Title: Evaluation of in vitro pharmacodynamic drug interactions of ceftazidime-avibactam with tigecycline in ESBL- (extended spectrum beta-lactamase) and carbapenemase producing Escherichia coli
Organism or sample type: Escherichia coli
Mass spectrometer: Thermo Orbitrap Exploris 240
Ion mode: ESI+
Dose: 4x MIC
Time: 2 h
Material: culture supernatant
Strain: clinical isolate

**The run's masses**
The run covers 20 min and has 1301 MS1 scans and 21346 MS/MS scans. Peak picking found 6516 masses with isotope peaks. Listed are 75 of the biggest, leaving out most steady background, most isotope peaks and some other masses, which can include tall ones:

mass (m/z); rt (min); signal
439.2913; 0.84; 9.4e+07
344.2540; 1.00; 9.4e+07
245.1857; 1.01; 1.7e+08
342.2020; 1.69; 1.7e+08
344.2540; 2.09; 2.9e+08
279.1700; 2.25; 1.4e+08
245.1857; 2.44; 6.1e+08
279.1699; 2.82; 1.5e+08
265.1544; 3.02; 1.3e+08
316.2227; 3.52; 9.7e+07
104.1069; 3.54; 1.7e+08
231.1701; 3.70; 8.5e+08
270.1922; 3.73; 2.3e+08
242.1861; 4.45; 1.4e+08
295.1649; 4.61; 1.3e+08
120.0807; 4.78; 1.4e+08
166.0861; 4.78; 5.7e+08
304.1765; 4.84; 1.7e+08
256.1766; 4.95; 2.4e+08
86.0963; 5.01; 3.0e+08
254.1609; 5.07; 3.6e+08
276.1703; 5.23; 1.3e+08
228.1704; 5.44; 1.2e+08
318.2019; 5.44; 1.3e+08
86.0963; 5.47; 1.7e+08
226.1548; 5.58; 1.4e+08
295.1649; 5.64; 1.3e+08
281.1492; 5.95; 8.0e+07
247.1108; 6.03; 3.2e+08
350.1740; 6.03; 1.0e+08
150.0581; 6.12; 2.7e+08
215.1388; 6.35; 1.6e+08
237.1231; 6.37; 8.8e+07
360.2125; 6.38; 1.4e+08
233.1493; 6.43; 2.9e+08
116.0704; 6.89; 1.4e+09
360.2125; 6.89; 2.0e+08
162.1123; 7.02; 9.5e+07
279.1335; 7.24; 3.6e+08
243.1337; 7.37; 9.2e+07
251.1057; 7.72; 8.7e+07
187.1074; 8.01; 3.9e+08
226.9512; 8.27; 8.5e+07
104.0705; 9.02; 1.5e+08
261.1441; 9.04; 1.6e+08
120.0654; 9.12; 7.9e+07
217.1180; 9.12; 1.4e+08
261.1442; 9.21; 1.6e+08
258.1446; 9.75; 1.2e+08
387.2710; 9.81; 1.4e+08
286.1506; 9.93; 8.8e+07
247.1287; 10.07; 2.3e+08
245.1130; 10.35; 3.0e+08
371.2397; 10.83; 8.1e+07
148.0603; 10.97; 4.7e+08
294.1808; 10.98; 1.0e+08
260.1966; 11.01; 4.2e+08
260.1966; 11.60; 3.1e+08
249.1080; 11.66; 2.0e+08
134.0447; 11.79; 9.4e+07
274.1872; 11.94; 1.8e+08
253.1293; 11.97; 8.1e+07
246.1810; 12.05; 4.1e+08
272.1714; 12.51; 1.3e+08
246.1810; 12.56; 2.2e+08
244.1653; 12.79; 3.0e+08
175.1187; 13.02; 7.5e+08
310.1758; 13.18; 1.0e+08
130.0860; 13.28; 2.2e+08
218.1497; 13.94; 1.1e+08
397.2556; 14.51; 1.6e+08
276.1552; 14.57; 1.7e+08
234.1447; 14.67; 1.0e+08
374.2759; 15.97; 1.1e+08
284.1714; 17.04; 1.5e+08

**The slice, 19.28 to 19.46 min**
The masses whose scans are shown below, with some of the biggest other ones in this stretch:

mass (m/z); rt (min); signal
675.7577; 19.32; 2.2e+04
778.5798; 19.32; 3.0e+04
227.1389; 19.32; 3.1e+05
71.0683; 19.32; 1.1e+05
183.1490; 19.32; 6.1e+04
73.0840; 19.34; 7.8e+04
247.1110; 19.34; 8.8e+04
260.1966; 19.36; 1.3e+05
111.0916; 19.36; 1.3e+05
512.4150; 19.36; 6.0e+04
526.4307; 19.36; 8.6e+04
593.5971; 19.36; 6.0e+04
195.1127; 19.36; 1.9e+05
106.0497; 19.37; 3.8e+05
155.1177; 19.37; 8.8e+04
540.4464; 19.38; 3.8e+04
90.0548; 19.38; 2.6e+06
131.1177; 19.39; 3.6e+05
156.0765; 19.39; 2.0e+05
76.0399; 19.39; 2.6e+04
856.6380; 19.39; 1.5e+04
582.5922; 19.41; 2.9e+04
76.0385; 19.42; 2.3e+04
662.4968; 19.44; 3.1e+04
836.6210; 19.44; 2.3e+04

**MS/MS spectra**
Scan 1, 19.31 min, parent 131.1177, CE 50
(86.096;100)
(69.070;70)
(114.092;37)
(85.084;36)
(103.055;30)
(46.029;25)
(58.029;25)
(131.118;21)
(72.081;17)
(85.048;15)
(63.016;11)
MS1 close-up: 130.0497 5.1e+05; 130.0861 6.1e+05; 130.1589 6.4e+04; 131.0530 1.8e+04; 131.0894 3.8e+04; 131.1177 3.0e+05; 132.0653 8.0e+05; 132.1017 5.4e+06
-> Likely formula C6H14N2O ([M+H]+, ion C6H15N2O+). Likely class: Carboxylic acids and derivatives.
Assigned peaks:
131.118 C6H15N2O+ precursor
114.092 C6H12NO+ (NH3 lost)
86.096 C5H12N+ (CH3NO lost)
72.081 C4H10N+ (C2H5NO lost)
69.070 C5H9+ (CH6N2O lost)
58.029 C2H4NO+ (C4H11N lost)
46.029 CH4NO+ (C5H11N lost)
Possible structures for C6H14N2O [M+H]+ (probability):
N-(5-aminopentyl)formamide, NCCCCCNC=O: 0.45
none of these: 0.55

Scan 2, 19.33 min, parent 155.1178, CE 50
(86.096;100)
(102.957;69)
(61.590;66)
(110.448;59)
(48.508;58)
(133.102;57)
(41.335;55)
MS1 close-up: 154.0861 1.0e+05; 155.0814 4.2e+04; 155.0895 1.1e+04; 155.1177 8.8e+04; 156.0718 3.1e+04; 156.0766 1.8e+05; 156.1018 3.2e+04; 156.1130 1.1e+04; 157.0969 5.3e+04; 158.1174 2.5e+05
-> Likely formula C8H14N2O ([M+H]+, ion C8H15N2O+). Some main peaks are unassigned, so the spectrum may be mixed.

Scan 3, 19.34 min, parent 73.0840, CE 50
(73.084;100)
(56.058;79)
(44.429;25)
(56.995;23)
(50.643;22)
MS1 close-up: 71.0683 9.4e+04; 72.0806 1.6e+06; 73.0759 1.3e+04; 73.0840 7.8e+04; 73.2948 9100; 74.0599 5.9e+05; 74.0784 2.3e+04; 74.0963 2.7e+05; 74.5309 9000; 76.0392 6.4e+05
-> Composition C4H10N+; not identified further. What was isolated is the M+1 isotope of that ion.

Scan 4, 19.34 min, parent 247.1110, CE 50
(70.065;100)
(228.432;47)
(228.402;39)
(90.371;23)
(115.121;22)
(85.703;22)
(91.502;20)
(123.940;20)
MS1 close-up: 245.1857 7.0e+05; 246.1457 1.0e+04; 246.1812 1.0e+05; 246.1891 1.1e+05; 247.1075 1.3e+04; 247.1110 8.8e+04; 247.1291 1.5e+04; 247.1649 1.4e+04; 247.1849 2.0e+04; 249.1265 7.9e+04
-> Best ion formula, uncertain: C10H19N2O3S+. Some main peaks are unassigned, so the spectrum may be mixed.

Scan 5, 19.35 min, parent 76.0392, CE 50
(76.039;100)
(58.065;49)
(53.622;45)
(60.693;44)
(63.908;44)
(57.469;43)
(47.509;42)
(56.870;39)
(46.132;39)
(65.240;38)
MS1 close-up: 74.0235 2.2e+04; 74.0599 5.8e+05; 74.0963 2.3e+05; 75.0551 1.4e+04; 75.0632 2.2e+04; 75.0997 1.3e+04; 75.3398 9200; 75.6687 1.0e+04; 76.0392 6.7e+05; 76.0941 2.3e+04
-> Best ion formula, uncertain: C2H6NO2+. This scan alone may not settle the call. Some main peaks are unassigned, so the spectrum may be mixed.

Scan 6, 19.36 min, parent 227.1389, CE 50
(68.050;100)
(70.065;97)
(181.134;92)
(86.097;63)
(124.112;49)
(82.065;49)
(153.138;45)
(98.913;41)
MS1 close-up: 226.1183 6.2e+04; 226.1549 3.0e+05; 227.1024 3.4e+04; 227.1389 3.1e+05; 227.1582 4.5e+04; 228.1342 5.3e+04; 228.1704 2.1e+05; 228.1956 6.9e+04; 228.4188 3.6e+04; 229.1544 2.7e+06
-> Likely formula C11H18N2O3 ([M+H]+, ion C11H19N2O3+). Likely class: Carboxylic acids and derivatives.
Assigned peaks:
181.134 C10H17N2O+ (CH2O2 lost)
153.138 C9H17N2+ (C2H2O3 lost)
124.112 C8H14N+ (C3H5NO3 lost)
86.097 C5H12N+ (C6H7NO3 lost)
82.065 C5H8N+ (C6H11NO3 lost)
70.065 C4H8N+ (C7H11NO3 lost)
68.050 C4H6N+ (C7H13NO3 lost)
Possible structures for C11H18N2O3 [M+H]+ (probability):
cyclo(L-Leu-L-4-Hyp), CC(C)CC1NC(=O)C2CC(O)CN2C1=O: 0.12
CC(C)CC1NC(=O)C2C(O)CCN2C1=O: 0.10
CCC(C)C1NC(=O)C2C(O)CCN2C1=O: 0.07
CCC(C)C1NC(=O)C2CCC(O)N2C1=O: 0.04
Staphyloamide A, CCC(C)C1NC(=O)C2(O)CCCN2C1=O: 0.04
none of these: 0.63

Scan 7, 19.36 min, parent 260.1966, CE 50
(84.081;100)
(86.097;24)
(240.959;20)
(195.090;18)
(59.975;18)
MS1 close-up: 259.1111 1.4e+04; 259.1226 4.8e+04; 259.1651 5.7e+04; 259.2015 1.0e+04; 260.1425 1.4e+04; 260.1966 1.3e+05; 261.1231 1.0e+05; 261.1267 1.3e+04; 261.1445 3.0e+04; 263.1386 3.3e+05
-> [M+H]+ of C12H25N3O3; probably H-Lys-Leu-OH, CC(C)CC(NC(=O)C(N)CCCCN)C(=O)O or a near isomer. Likely class: Carboxylic acids and derivatives.
Assigned peaks:
86.097 C5H12N+ (C7H14N2O3 lost)
84.081 C5H10N+ (C7H16N2O3 lost)
Possible structures for C12H25N3O3 [M+H]+ (probability):
H-Lys-Leu-OH, CC(C)CC(NC(=O)C(N)CCCCN)C(=O)O: 0.15
none of these: 0.85

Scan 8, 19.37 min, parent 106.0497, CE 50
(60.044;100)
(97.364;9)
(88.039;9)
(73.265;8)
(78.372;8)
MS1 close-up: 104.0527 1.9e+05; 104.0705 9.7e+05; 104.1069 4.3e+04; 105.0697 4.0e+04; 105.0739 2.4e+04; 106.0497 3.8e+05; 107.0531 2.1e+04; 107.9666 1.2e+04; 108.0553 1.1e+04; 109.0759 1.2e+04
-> Likely formula C3H7NO3 ([M+H]+, ion C3H8NO3+). Likely class: Carboxylic acids and derivatives.
Assigned peaks:
88.039 C3H6NO2+ (H2O lost)
60.044 C2H6NO+ (CH2O2 lost)
Possible structures for C3H7NO3 [M+H]+ (probability):
SERINE, NC(CO)C(=O)O: 0.46
none of these: 0.54

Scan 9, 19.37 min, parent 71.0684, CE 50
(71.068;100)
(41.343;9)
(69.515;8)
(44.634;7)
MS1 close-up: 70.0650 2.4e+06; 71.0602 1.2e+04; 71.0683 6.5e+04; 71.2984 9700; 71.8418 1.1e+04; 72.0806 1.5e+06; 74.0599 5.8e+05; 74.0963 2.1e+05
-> Composition C4H8N+; not identified further. What was isolated is the M+1 isotope of that ion.

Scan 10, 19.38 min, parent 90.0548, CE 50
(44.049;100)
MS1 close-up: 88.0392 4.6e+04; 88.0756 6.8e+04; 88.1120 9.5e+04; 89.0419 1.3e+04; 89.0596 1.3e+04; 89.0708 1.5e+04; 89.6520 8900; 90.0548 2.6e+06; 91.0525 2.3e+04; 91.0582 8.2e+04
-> Composition C3H8NO2+; not identified further. This scan alone may not settle the call.
Assigned peaks:
44.049 C2H6N+ (CH2O2 lost)
Possible structures for C3H7NO2 [M+H]+ (probability):
Alanine, CC(N)C(=O)O: 0.31
Sarcosine, CNCC(=O)O: 0.03
none of these: 0.66

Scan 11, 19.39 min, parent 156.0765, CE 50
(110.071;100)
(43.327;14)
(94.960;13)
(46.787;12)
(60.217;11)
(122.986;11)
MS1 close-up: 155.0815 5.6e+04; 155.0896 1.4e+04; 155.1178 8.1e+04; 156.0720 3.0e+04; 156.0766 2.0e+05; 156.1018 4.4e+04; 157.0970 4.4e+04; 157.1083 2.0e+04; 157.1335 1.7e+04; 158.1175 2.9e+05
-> Likely formula C6H9N3O2 ([M+H]+, ion C6H10N3O2+).
Assigned peaks:
110.071 C5H8N3+ (CH2O2 lost)
Possible structures for C6H9N3O2 [M+H]+ (probability):
histidine, NC(Cc1c[nH]cn1)C(=O)O: 0.37
3-(1-Pyrazolyl)-alanine, NC(Cn1cccn1)C(=O)O: 0.03
none of these: 0.60

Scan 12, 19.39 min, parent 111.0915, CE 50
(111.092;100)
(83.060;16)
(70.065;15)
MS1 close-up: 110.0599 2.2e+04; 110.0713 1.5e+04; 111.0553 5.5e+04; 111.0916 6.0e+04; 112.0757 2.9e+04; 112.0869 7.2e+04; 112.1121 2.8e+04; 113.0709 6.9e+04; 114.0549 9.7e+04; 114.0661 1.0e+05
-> Composition C6H11N2+; not identified further.
Assigned peaks:
111.092 C6H11N2+ precursor
83.060 C4H7N2+ (C2H4 lost)
70.065 C4H8N+ (C2H3N lost)

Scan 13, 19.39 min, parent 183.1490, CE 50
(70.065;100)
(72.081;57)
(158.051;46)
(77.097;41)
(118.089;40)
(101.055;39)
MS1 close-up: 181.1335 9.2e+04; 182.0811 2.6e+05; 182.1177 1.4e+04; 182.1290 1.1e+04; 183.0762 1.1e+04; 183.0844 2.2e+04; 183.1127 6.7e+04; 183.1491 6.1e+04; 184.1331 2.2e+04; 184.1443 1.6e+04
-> Best ion formula, uncertain: C10H19N2O+. Some main peaks are unassigned, so the spectrum may be mixed. The spectrum may be mixed.

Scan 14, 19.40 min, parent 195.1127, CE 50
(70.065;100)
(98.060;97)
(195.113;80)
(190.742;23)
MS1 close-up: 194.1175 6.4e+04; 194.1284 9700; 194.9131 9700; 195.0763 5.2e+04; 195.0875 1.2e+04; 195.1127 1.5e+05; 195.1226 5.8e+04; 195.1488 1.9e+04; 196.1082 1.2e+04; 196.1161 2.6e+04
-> Composition C10H15N2O2+; not identified further.
Assigned peaks:
195.113 C10H15N2O2+ precursor
98.060 C5H8NO+ (C5H7NO lost)
70.065 C4H8N+ (C6H7NO2 lost)

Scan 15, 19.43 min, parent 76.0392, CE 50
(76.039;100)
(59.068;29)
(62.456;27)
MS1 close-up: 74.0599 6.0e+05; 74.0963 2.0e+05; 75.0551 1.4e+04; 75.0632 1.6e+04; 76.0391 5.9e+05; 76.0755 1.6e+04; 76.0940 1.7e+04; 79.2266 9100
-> Best ion formula, uncertain: C2H6NO2+. This scan alone may not settle the call.

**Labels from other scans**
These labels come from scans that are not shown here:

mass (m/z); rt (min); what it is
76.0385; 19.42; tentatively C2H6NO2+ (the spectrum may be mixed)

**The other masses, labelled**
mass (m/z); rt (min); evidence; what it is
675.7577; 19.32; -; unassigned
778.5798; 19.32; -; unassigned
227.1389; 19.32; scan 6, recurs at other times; probably C11H18N2O3 [M+H]+ (perhaps background, or a peak's tail)
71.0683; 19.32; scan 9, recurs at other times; perhaps an isotope peak of C4H8N+ (perhaps background, or a peak's tail)
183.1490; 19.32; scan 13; tentatively C10H19N2O+ (the spectrum may be mixed)
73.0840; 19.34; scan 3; perhaps an isotope peak of C4H10N+
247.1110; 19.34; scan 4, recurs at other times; tentatively C10H19N2O3S+ (the spectrum may be mixed) (perhaps background, or a peak's tail)
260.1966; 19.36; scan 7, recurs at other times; likely H-Lys-Leu-OH or an isomer, C12H25N3O3 [M+H]+ (perhaps background, or a peak's tail)
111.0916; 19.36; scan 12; C6H11N2+
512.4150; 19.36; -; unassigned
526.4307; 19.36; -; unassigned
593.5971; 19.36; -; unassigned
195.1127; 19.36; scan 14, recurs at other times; C10H15N2O2+ (perhaps background, or a peak's tail)
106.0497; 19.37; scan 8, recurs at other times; probably C3H7NO3 [M+H]+ (perhaps background, or a peak's tail)
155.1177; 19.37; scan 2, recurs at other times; probably C8H14N2O [M+H]+ (the spectrum may be mixed) (perhaps background, or a peak's tail)
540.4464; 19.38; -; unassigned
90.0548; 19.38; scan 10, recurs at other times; probably C3H8NO2+ (perhaps background, or a peak's tail)
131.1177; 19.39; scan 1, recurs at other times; probably C6H14N2O [M+H]+ (perhaps background, or a peak's tail)
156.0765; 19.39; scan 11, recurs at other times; probably C6H9N3O2 [M+H]+ (perhaps background, or a peak's tail)
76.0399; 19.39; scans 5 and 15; tentatively C2H6NO2+ (the spectrum may be mixed)
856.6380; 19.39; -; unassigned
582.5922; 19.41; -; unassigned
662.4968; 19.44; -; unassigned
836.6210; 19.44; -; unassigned